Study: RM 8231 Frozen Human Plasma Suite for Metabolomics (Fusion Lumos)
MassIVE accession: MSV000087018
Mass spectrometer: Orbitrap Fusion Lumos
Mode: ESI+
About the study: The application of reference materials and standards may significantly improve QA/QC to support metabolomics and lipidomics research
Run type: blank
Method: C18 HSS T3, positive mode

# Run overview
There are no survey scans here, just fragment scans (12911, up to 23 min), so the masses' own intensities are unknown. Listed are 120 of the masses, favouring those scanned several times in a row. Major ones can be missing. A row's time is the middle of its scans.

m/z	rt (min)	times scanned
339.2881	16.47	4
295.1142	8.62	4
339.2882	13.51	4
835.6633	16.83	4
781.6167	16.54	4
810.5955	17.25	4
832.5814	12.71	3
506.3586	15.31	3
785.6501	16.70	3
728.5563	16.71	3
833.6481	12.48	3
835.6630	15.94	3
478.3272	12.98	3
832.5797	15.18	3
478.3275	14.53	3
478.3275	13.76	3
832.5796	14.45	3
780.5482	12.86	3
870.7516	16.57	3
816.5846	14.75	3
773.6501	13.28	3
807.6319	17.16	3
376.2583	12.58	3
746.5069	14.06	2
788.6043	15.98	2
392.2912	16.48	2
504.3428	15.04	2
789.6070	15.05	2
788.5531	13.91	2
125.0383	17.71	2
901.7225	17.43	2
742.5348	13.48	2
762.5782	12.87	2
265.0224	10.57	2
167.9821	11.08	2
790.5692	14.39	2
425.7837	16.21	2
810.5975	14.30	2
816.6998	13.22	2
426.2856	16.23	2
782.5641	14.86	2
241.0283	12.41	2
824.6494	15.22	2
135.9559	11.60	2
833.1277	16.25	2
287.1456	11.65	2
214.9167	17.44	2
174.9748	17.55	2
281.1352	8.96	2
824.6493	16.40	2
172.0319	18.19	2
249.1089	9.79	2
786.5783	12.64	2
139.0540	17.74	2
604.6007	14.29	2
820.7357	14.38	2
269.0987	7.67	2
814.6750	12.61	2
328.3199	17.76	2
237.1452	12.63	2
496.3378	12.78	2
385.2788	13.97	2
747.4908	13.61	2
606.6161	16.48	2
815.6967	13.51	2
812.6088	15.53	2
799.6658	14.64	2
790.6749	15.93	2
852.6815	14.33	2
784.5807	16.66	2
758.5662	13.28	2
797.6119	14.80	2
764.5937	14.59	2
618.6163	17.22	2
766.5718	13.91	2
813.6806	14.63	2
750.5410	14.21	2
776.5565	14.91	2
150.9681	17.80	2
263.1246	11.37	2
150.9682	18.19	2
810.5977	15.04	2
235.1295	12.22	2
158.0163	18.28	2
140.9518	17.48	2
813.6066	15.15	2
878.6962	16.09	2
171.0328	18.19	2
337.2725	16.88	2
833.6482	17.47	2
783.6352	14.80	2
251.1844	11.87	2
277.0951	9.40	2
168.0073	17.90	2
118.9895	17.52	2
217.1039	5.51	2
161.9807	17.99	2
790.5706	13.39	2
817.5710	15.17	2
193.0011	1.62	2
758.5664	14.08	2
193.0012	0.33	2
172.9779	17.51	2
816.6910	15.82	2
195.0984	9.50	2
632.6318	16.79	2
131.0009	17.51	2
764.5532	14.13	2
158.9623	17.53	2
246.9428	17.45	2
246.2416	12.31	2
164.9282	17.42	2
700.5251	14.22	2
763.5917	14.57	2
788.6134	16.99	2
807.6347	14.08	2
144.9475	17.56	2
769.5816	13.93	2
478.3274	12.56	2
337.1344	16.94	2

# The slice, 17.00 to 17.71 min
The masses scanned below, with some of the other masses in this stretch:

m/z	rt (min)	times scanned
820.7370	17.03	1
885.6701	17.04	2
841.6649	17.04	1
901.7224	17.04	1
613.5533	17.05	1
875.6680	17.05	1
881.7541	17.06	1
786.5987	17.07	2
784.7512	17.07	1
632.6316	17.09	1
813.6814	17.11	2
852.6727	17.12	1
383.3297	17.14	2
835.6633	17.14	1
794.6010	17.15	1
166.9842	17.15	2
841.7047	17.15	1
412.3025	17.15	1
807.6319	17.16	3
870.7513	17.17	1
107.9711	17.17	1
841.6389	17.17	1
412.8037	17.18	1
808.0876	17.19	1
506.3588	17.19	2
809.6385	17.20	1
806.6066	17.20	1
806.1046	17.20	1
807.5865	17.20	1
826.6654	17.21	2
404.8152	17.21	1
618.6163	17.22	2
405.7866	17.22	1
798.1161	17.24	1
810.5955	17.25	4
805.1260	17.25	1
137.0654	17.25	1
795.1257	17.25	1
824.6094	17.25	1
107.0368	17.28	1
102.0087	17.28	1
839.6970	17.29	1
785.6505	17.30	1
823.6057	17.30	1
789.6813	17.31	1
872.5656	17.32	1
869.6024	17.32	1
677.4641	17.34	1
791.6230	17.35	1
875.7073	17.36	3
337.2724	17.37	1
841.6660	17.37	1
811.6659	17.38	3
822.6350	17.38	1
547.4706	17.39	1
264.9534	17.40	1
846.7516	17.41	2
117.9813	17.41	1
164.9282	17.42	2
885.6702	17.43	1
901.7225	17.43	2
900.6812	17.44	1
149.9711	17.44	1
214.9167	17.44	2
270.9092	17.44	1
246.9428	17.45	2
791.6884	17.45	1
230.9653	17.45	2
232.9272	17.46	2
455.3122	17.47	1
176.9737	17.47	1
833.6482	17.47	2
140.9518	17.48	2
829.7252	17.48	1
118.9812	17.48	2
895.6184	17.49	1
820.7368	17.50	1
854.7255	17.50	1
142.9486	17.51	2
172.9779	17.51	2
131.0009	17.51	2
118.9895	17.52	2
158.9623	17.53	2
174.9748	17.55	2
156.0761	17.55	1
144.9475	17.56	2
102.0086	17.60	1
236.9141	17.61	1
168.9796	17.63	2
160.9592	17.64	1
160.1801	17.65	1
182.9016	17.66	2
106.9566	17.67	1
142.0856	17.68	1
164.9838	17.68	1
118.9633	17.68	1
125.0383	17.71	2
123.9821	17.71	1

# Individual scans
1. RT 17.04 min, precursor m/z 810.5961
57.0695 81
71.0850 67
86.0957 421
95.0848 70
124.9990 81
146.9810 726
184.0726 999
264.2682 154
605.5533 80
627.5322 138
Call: Ion C46H85NO8P+, likely [M+H]+ of C46H84NO8P; structure open. A better scan would help confirm this.
Peak assignments: m/z 184.0726 C5H15NO4P+ | m/z 124.9990 C2H6O4P+ | m/z 95.0848 C7H11+ | m/z 86.0957 C5H12N+ | m/z 71.0850 C5H11+ | m/z 57.0695 C4H9+

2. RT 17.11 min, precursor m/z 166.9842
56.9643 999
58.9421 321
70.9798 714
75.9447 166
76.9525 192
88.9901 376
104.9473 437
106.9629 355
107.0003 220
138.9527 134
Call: Likely inorganic or metal-containing ion.

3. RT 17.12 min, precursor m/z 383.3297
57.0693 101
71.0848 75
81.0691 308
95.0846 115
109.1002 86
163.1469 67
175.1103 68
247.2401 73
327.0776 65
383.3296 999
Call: Tentatively 3,5-cholestadien-7-one, CC(C)CCCC(C)C1CCC2C3C(=O)C=C4C=CCCC4(C)C3CCC12C or a related isomer (C27H42O, [M+H]+).
Peak assignments: m/z 383.3296 C27H43O+ (precursor) | m/z 247.2401 C18H31+ | m/z 175.1103 C12H15O+ | m/z 163.1469 C12H19+ | m/z 109.1002 C8H13+ | m/z 95.0846 C7H11+ | m/z 81.0691 C6H9+ | m/z 71.0848 C5H11+ | m/z 57.0693 C4H9+
Candidates for C27H42O [M+H]+, with the chance of each: 3,5-cholestadien-7-one, CC(C)CCCC(C)C1CCC2C3C(=O)C=C4C=CCCC4(C)C3CCC12C, p=41% | CC(C)CCCC(C)C1CCC2C3=CC=C4CC(=O)CCC4(C)C3CCC21C, p=20% | CC(C)CCCC(C)C1CCC2C3=CC(=O)C4CC=CCC4(C)C3CCC21C, p=6% | none of these, p=33%

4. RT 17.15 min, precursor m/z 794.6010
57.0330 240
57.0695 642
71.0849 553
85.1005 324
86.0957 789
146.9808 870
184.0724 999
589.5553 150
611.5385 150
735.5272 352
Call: Probably PC O-38:5, C46H84NO7P, as [M+H]+. A better scan would help confirm this.
Peak assignments: m/z 735.5272 C43H76O7P+ (loss of C3H9N) | m/z 611.5385 C44H69N+• | m/z 589.5553 C42H71N+• | m/z 184.0724 C5H15NO4P+ | m/z 86.0957 C5H12N+ | m/z 85.1005 C6H13+ | m/z 71.0849 C5H11+ | m/z 57.0695 C4H9+ | m/z 57.0330 C3H5O+

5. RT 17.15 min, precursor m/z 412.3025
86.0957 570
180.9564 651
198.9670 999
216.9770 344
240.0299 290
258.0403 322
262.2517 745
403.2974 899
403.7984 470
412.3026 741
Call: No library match. No confident formula. Fragments with one fitting formula: 86.0957 C5H12N+.

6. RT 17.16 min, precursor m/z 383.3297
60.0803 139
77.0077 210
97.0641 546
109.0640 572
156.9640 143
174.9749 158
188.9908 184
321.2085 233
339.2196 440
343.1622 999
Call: Ion formula probably C27H43O+. A better scan would help confirm this. Much of the strong signal is not assigned to this ion.

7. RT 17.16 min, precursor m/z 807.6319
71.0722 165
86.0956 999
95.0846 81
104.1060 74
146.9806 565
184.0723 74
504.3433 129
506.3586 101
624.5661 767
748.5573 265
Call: Ion C45H89N2NaO6P+, likely [M+Na]+ of C45H89N2O6P; structure open.
Peak assignments: m/z 748.5573 C42H80NNaO6P+ (loss of C3H9N) | m/z 506.3586 C26H53NO6P+ | m/z 146.9806 C2H5NaO4P+ | m/z 104.1060 C5H14NO+ | m/z 95.0846 C7H11+ | m/z 86.0956 C5H12N+

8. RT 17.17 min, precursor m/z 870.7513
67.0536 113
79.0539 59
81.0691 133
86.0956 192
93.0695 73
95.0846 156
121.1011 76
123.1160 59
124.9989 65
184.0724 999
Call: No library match. No confident formula. Fragments with one fitting formula: 123.1160 C9H15+, 95.0846 C7H11+, 93.0695 C7H9+, 86.0956 C5H12N+, 81.0691 C6H9+, 79.0539 C6H7+, 67.0536 C5H7+.

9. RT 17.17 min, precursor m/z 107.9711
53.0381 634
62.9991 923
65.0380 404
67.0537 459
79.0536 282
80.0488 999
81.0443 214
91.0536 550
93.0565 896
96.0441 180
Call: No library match. No confident formula.

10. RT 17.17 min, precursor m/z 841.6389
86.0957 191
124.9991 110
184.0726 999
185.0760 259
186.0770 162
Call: Ion formula probably C47H90N2O8P+.
Peak assignments: m/z 184.0726 C5H15NO4P+ | m/z 124.9991 C2H6O4P+ | m/z 86.0957 C5H12N+

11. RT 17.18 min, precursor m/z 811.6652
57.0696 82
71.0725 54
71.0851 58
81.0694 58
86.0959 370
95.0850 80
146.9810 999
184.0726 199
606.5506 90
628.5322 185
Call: Composition C47H92N2O6P+; not identified further.

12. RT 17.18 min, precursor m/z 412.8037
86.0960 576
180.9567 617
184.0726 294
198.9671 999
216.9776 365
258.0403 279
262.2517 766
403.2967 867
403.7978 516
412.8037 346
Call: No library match. No confident formula. Fragments with one fitting formula: 86.0960 C5H12N+.

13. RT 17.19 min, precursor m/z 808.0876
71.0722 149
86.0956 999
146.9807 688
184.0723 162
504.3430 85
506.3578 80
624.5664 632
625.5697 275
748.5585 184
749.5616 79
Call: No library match. No confident formula. Fragments with one fitting formula: 86.0956 C5H12N+.

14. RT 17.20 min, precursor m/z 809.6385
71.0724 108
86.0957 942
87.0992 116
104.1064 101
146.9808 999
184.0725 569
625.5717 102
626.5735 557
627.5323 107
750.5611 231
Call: Probably SM 40:2;O2, C45H89N2O6P, as [M+Na]+. What was isolated is the M+2 isotope of that ion.

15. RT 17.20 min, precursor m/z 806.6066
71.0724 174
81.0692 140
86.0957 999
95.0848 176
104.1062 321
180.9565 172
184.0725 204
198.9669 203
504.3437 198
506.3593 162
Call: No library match. No confident formula. Fragments with one fitting formula: 104.1062 C5H14NO+, 95.0848 C7H11+, 86.0957 C5H12N+, 81.0692 C6H9+.

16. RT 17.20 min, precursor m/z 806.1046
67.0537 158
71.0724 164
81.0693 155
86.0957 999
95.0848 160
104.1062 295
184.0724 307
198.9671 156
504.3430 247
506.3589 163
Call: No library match. No confident formula. Fragments with one fitting formula: 104.1062 C5H14NO+, 95.0848 C7H11+, 86.0957 C5H12N+, 81.0693 C6H9+, 67.0537 C5H7+.

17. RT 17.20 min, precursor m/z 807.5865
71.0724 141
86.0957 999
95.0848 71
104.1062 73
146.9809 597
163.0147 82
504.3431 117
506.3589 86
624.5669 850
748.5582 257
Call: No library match. No confident formula. Fragments with one fitting formula: 104.1062 C5H14NO+, 95.0848 C7H11+, 86.0957 C5H12N+.

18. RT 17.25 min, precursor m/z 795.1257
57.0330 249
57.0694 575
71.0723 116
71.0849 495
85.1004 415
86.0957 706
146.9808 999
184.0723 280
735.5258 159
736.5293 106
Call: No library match. No confident formula. Fragments with one fitting formula: 86.0957 C5H12N+, 85.1004 C6H13+, 71.0849 C5H11+, 57.0694 C4H9+, 57.0330 C3H5O+.

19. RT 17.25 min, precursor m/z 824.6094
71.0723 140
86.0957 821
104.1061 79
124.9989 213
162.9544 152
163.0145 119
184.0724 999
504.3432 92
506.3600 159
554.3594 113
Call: Ion C47H87NO8P+, likely [M+H]+ of C47H86NO8P; structure open.
Peak assignments: m/z 184.0724 C5H15NO4P+ | m/z 163.0145 C5H8O4P+ | m/z 124.9989 C2H6O4P+ | m/z 104.1061 C5H14NO+ | m/z 86.0957 C5H12N+

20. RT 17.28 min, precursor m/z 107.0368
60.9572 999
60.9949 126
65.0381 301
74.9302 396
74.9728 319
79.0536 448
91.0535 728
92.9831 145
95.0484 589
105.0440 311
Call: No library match. No confident formula. Neutral losses: C2H6O to 60.9949. Fragments with one fitting formula: 65.0381 C5H5+.

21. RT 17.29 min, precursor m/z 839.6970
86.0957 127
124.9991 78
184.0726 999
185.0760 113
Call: SM 44:3;O2, C49H95N2O6P, [M+H]+; sphingomyelin by its class-specific fragments.
Peak assignments: m/z 184.0726 C5H15NO4P+ | m/z 124.9991 C2H6O4P+ | m/z 86.0957 C5H12N+

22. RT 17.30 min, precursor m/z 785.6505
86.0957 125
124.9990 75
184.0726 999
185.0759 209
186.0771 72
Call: [M+H]+ of SM 40:2;O2, C45H89N2O6P (rule-based lipid annotation). Sum composition; the individual chains are not resolved.
Peak assignments: m/z 184.0726 C5H15NO4P+ | m/z 124.9990 C2H6O4P+ | m/z 86.0957 C5H12N+

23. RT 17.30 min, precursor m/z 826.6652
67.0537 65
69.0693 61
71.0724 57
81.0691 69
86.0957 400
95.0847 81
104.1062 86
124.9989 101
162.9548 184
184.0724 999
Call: Lipid: PC O-40:3 (C48H92NO7P, [M+H]+).
Peak assignments: m/z 184.0724 C5H15NO4P+ | m/z 124.9989 C2H6O4P+ | m/z 104.1062 C5H14NO+ | m/z 95.0847 C7H11+ | m/z 86.0957 C5H12N+ | m/z 81.0691 C6H9+ | m/z 69.0693 C5H9+ | m/z 67.0537 C5H7+

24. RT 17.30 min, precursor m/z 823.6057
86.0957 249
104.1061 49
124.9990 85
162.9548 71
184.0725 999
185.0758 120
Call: Elutes with scan 22, and the two masses fit one molecule, C45H89N2O6P, as [M+H]+ there and [M+K]+ here. Probably SM 40:2;O2, C45H89N2O6P, as [M+K]+. Another ion of the same compound would help confirm this.
Peak assignments: m/z 162.9548 C2H5KO4P+ | m/z 104.1061 C5H14NO+ | m/z 86.0957 C5H12N+

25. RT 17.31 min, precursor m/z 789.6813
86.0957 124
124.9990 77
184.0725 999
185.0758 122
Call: Fragments are those of a sphingomyelin. Mass fits SM 40:0;O2, C45H93N2O6P, as [M+H]+.
Peak assignments: m/z 184.0725 C5H15NO4P+ | m/z 124.9990 C2H6O4P+ | m/z 86.0957 C5H12N+

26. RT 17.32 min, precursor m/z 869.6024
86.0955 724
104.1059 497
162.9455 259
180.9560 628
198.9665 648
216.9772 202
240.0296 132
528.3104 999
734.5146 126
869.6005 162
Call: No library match. No confident formula. Fragments with one fitting formula: 104.1059 C5H14NO+, 86.0955 C5H12N+.

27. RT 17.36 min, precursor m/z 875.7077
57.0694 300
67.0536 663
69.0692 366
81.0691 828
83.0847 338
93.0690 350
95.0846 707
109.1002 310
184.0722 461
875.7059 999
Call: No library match. No confident formula. Fragments with one fitting formula: 109.1002 C8H13+, 95.0846 C7H11+, 93.0690 C7H9+, 83.0847 C6H11+, 81.0691 C6H9+, 69.0692 C5H9+, 67.0536 C5H7+, 57.0694 C4H9+.

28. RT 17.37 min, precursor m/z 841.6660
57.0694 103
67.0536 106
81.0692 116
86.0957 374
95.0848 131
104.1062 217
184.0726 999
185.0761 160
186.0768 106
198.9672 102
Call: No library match. No confident formula. Fragments with one fitting formula: 104.1062 C5H14NO+, 95.0848 C7H11+, 86.0957 C5H12N+, 81.0692 C6H9+, 67.0536 C5H7+, 57.0694 C4H9+.

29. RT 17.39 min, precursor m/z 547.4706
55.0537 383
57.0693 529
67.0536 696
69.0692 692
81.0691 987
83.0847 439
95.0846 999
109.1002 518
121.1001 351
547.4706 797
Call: Ion C35H63O4+, likely [M+H-H2O]+ of C35H64O5; structure open.
Peak assignments: m/z 547.4706 C35H63O4+ (precursor) | m/z 121.1001 C9H13+ | m/z 109.1002 C8H13+ | m/z 95.0846 C7H11+ | m/z 83.0847 C6H11+ | m/z 81.0691 C6H9+ | m/z 69.0692 C5H9+ | m/z 67.0536 C5H7+ | m/z 57.0693 C4H9+ | m/z 55.0537 C4H7+

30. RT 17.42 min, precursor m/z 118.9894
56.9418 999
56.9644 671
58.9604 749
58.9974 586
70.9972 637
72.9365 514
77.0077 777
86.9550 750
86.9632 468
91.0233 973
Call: Likely inorganic or metal-containing ion. A better scan would help confirm this.

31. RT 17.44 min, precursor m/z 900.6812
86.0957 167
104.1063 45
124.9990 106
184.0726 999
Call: Composition C54H95NO7P+; not identified further. Likely class: Glycerophospholipids.
Peak assignments: m/z 184.0726 C5H15NO4P+ | m/z 124.9990 C2H6O4P+ | m/z 104.1063 C5H14NO+ | m/z 86.0957 C5H12N+

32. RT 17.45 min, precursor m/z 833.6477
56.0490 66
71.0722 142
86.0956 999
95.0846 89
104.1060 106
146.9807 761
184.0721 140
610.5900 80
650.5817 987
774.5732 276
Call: Ion C47H91N2NaO6P+, likely [M+Na]+ of C47H91N2O6P; structure open.
Peak assignments: m/z 774.5732 C44H82NNaO6P+ (loss of C3H9N) | m/z 610.5900 C42H76NO+ | m/z 146.9807 C2H5NaO4P+ | m/z 104.1060 C5H14NO+ | m/z 95.0846 C7H11+ | m/z 86.0956 C5H12N+ | m/z 56.0490 C3H6N+

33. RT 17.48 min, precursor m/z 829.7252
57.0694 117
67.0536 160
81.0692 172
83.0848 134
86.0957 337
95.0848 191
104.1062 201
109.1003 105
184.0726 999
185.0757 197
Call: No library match. No confident formula. Fragments with one fitting formula: 109.1003 C8H13+, 104.1062 C5H14NO+, 95.0848 C7H11+, 86.0957 C5H12N+, 83.0848 C6H11+, 81.0692 C6H9+, 67.0536 C5H7+, 57.0694 C4H9+.

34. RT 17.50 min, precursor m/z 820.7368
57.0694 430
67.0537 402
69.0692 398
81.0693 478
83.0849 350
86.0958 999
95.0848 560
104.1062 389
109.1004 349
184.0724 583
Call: Precursor ion composition C51H98NO6+; no structure assigned.
Peak assignments: m/z 109.1004 C8H13+ | m/z 104.1062 C5H14NO+ | m/z 95.0848 C7H11+ | m/z 86.0958 C5H12N+ | m/z 83.0849 C6H11+ | m/z 81.0693 C6H9+ | m/z 69.0692 C5H9+ | m/z 67.0537 C5H7+ | m/z 57.0694 C4H9+

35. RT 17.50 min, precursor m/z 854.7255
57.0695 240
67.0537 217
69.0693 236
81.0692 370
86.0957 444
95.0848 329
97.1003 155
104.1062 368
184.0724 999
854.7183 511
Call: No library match. No confident formula. Fragments with one fitting formula: 104.1062 C5H14NO+, 97.1003 C7H13+, 95.0848 C7H11+, 86.0957 C5H12N+, 81.0692 C6H9+, 69.0693 C5H9+, 67.0537 C5H7+, 57.0695 C4H9+.

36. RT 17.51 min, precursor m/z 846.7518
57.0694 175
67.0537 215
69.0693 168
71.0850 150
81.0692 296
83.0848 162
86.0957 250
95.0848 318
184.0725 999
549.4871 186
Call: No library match. No confident formula. Fragments with one fitting formula: 95.0848 C7H11+, 86.0957 C5H12N+, 83.0848 C6H11+, 81.0692 C6H9+, 71.0850 C5H11+, 69.0693 C5H9+, 67.0537 C5H7+, 57.0694 C4H9+.

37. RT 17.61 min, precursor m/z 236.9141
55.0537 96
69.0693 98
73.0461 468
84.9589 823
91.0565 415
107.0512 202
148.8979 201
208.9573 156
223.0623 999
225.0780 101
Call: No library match. No confident formula.

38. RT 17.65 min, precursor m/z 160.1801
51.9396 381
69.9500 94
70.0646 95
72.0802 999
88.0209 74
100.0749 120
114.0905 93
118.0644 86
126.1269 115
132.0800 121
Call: Composition C8H22N3+; not identified further.
Peak assignments: m/z 72.0802 C4H10N+ (loss of C4H12N2) | m/z 70.0646 C4H8N+

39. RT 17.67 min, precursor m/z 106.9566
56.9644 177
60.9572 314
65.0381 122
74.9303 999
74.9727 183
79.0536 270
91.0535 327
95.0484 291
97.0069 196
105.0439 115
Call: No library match. No confident formula. Neutral losses: CH4O to 74.9303.

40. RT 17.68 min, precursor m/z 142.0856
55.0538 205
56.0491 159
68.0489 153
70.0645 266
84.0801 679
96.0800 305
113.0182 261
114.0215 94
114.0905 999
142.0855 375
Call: Ion C7H12NO2+, likely [M+H]+ of C7H11NO2; structure open.
Peak assignments: m/z 142.0855 C7H12NO2+ (precursor) | m/z 114.0905 C6H12NO+ (loss of CO) | m/z 96.0800 C6H10N+ (loss of CH2O2) | m/z 84.0801 C5H10N+ (loss of C2H2O2) | m/z 70.0645 C4H8N+ (loss of C3H4O2) | m/z 68.0489 C4H6N+ (loss of C3H6O2) | m/z 56.0491 C3H6N+ (loss of C4H6O2) | m/z 55.0538 C4H7+ (loss of C3H5NO2)
Candidates for C7H11NO2 [M+H]+, with the chance of each: 3,5,6,7,8,8a-hexahydro-[1,3]oxazolo[3,4-a]pyridin-1-one, O=C1OCN2CCCCC12, p=19% | 4-prop-2-enylmorpholin-3-one, C=CCN1CCOCC1=O, p=12% | 6,7,8,8a-tetrahydro-1H-pyrrolo[2,1-c][1,4]oxazin-4-one, O=C1COCC2CCCN12, p=9% | none of these, p=60%

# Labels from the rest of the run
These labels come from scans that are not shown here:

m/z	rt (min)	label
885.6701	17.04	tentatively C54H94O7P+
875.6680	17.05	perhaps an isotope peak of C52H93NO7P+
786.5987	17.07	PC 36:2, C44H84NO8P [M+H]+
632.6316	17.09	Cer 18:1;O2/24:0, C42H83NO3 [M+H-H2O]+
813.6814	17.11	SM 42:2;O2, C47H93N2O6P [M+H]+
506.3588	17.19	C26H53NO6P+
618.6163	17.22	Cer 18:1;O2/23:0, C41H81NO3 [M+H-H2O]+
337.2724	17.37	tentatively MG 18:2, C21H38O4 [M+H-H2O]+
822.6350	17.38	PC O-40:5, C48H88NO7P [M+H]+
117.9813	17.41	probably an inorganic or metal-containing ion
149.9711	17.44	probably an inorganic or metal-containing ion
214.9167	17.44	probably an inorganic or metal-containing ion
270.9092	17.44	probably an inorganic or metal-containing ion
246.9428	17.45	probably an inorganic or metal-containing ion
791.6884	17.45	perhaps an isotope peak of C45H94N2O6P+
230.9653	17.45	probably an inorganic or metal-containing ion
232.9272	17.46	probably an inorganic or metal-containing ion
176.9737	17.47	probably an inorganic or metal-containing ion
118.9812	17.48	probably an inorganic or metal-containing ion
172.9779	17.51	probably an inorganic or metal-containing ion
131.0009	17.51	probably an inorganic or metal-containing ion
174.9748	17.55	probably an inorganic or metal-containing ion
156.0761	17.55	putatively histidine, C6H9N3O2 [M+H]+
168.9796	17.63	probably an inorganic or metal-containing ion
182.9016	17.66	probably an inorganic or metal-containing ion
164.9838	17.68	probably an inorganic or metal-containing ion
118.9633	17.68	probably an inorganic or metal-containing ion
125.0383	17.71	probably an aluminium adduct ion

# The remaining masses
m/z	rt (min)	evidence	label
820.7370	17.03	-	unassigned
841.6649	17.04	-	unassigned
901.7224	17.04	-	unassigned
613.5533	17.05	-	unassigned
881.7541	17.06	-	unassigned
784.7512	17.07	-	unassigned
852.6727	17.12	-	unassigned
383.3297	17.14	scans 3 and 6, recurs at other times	tentatively 3,5-cholestadien-7-one or an isomer, C27H42O [M+H]+ (perhaps background, or a peak's tail)
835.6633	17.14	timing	probably [M+Na]+ of the molecule that gives 813.6814 (SM 42:2;O2)
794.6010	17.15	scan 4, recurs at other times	likely PC O-38:5, C46H84NO7P [M+H]+ (perhaps background, or a peak's tail)
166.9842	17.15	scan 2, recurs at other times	probably an inorganic or metal-containing ion (perhaps background, or a peak's tail)
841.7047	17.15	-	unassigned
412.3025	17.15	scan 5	unassigned
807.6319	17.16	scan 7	probably C45H89N2O6P [M+Na]+
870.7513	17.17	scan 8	unassigned
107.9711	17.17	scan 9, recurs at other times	unassigned (perhaps background, or a peak's tail)
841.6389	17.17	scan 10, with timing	probably [M+NH4]+ of the molecule that gives 824.6094 (C47H86NO8P)
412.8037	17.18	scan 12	unassigned
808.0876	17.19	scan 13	unassigned
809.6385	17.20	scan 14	perhaps an isotope peak of C45H89N2NaO6P+
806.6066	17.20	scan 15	unassigned
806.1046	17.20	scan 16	unassigned
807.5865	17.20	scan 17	unassigned
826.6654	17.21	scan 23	PC O-40:3, C48H92NO7P [M+H]+
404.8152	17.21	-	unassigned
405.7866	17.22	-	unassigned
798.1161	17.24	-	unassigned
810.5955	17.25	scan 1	probably C46H84NO8P [M+H]+
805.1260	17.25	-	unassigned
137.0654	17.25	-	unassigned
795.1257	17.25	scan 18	unassigned
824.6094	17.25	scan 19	probably C47H86NO8P [M+H]+
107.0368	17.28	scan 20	unassigned
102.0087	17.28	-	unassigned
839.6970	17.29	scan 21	SM 44:3;O2, C49H95N2O6P [M+H]+
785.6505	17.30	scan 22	SM 40:2;O2, C45H89N2O6P [M+H]+
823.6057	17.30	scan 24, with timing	probably [M+K]+ of the molecule that gives 785.6505 (SM 40:2;O2)
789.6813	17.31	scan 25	SM 40:0;O2, C45H93N2O6P [M+H]+
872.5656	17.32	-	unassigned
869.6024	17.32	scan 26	unassigned
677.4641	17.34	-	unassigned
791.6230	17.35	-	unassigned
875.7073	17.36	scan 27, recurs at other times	unassigned (perhaps background, or a peak's tail)
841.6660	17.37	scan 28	unassigned
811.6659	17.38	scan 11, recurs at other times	probably C47H92N2O6P+ (perhaps background, or a peak's tail)
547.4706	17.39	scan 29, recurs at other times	probably C35H64O5 [M+H-H2O]+ (perhaps background, or a peak's tail)
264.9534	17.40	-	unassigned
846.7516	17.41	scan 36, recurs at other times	unassigned (perhaps background, or a peak's tail)
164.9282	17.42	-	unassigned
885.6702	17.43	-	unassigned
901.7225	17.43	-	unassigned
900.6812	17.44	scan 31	C54H95NO7P+
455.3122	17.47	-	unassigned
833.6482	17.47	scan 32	probably C47H91N2O6P [M+Na]+
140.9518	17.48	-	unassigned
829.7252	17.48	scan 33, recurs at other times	unassigned (perhaps background, or a peak's tail)
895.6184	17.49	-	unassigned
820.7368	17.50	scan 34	C51H98NO6+
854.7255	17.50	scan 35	unassigned
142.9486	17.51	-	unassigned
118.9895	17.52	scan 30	probably an inorganic or metal-containing ion
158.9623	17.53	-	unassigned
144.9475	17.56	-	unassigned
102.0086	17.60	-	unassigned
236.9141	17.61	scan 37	unassigned
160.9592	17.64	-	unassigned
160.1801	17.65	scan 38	C8H22N3+
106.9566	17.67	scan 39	unassigned
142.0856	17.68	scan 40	probably C7H11NO2 [M+H]+
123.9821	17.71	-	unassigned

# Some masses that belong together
- At 17.11 min, 2 masses probably come from one molecule, SM 42:2;O2 (C47H93N2O6P): 813.6814 [M+H]+ and 835.6633 [M+Na]+.
- At 17.25 min, 2 masses probably come from one molecule, C47H86NO8P: 824.6094 [M+H]+ and 841.6389 [M+NH4]+.
- At 17.30 min, 2 masses probably come from one molecule, SM 40:2;O2 (C45H89N2O6P): 785.6505 [M+H]+ and 823.6057 [M+K]+.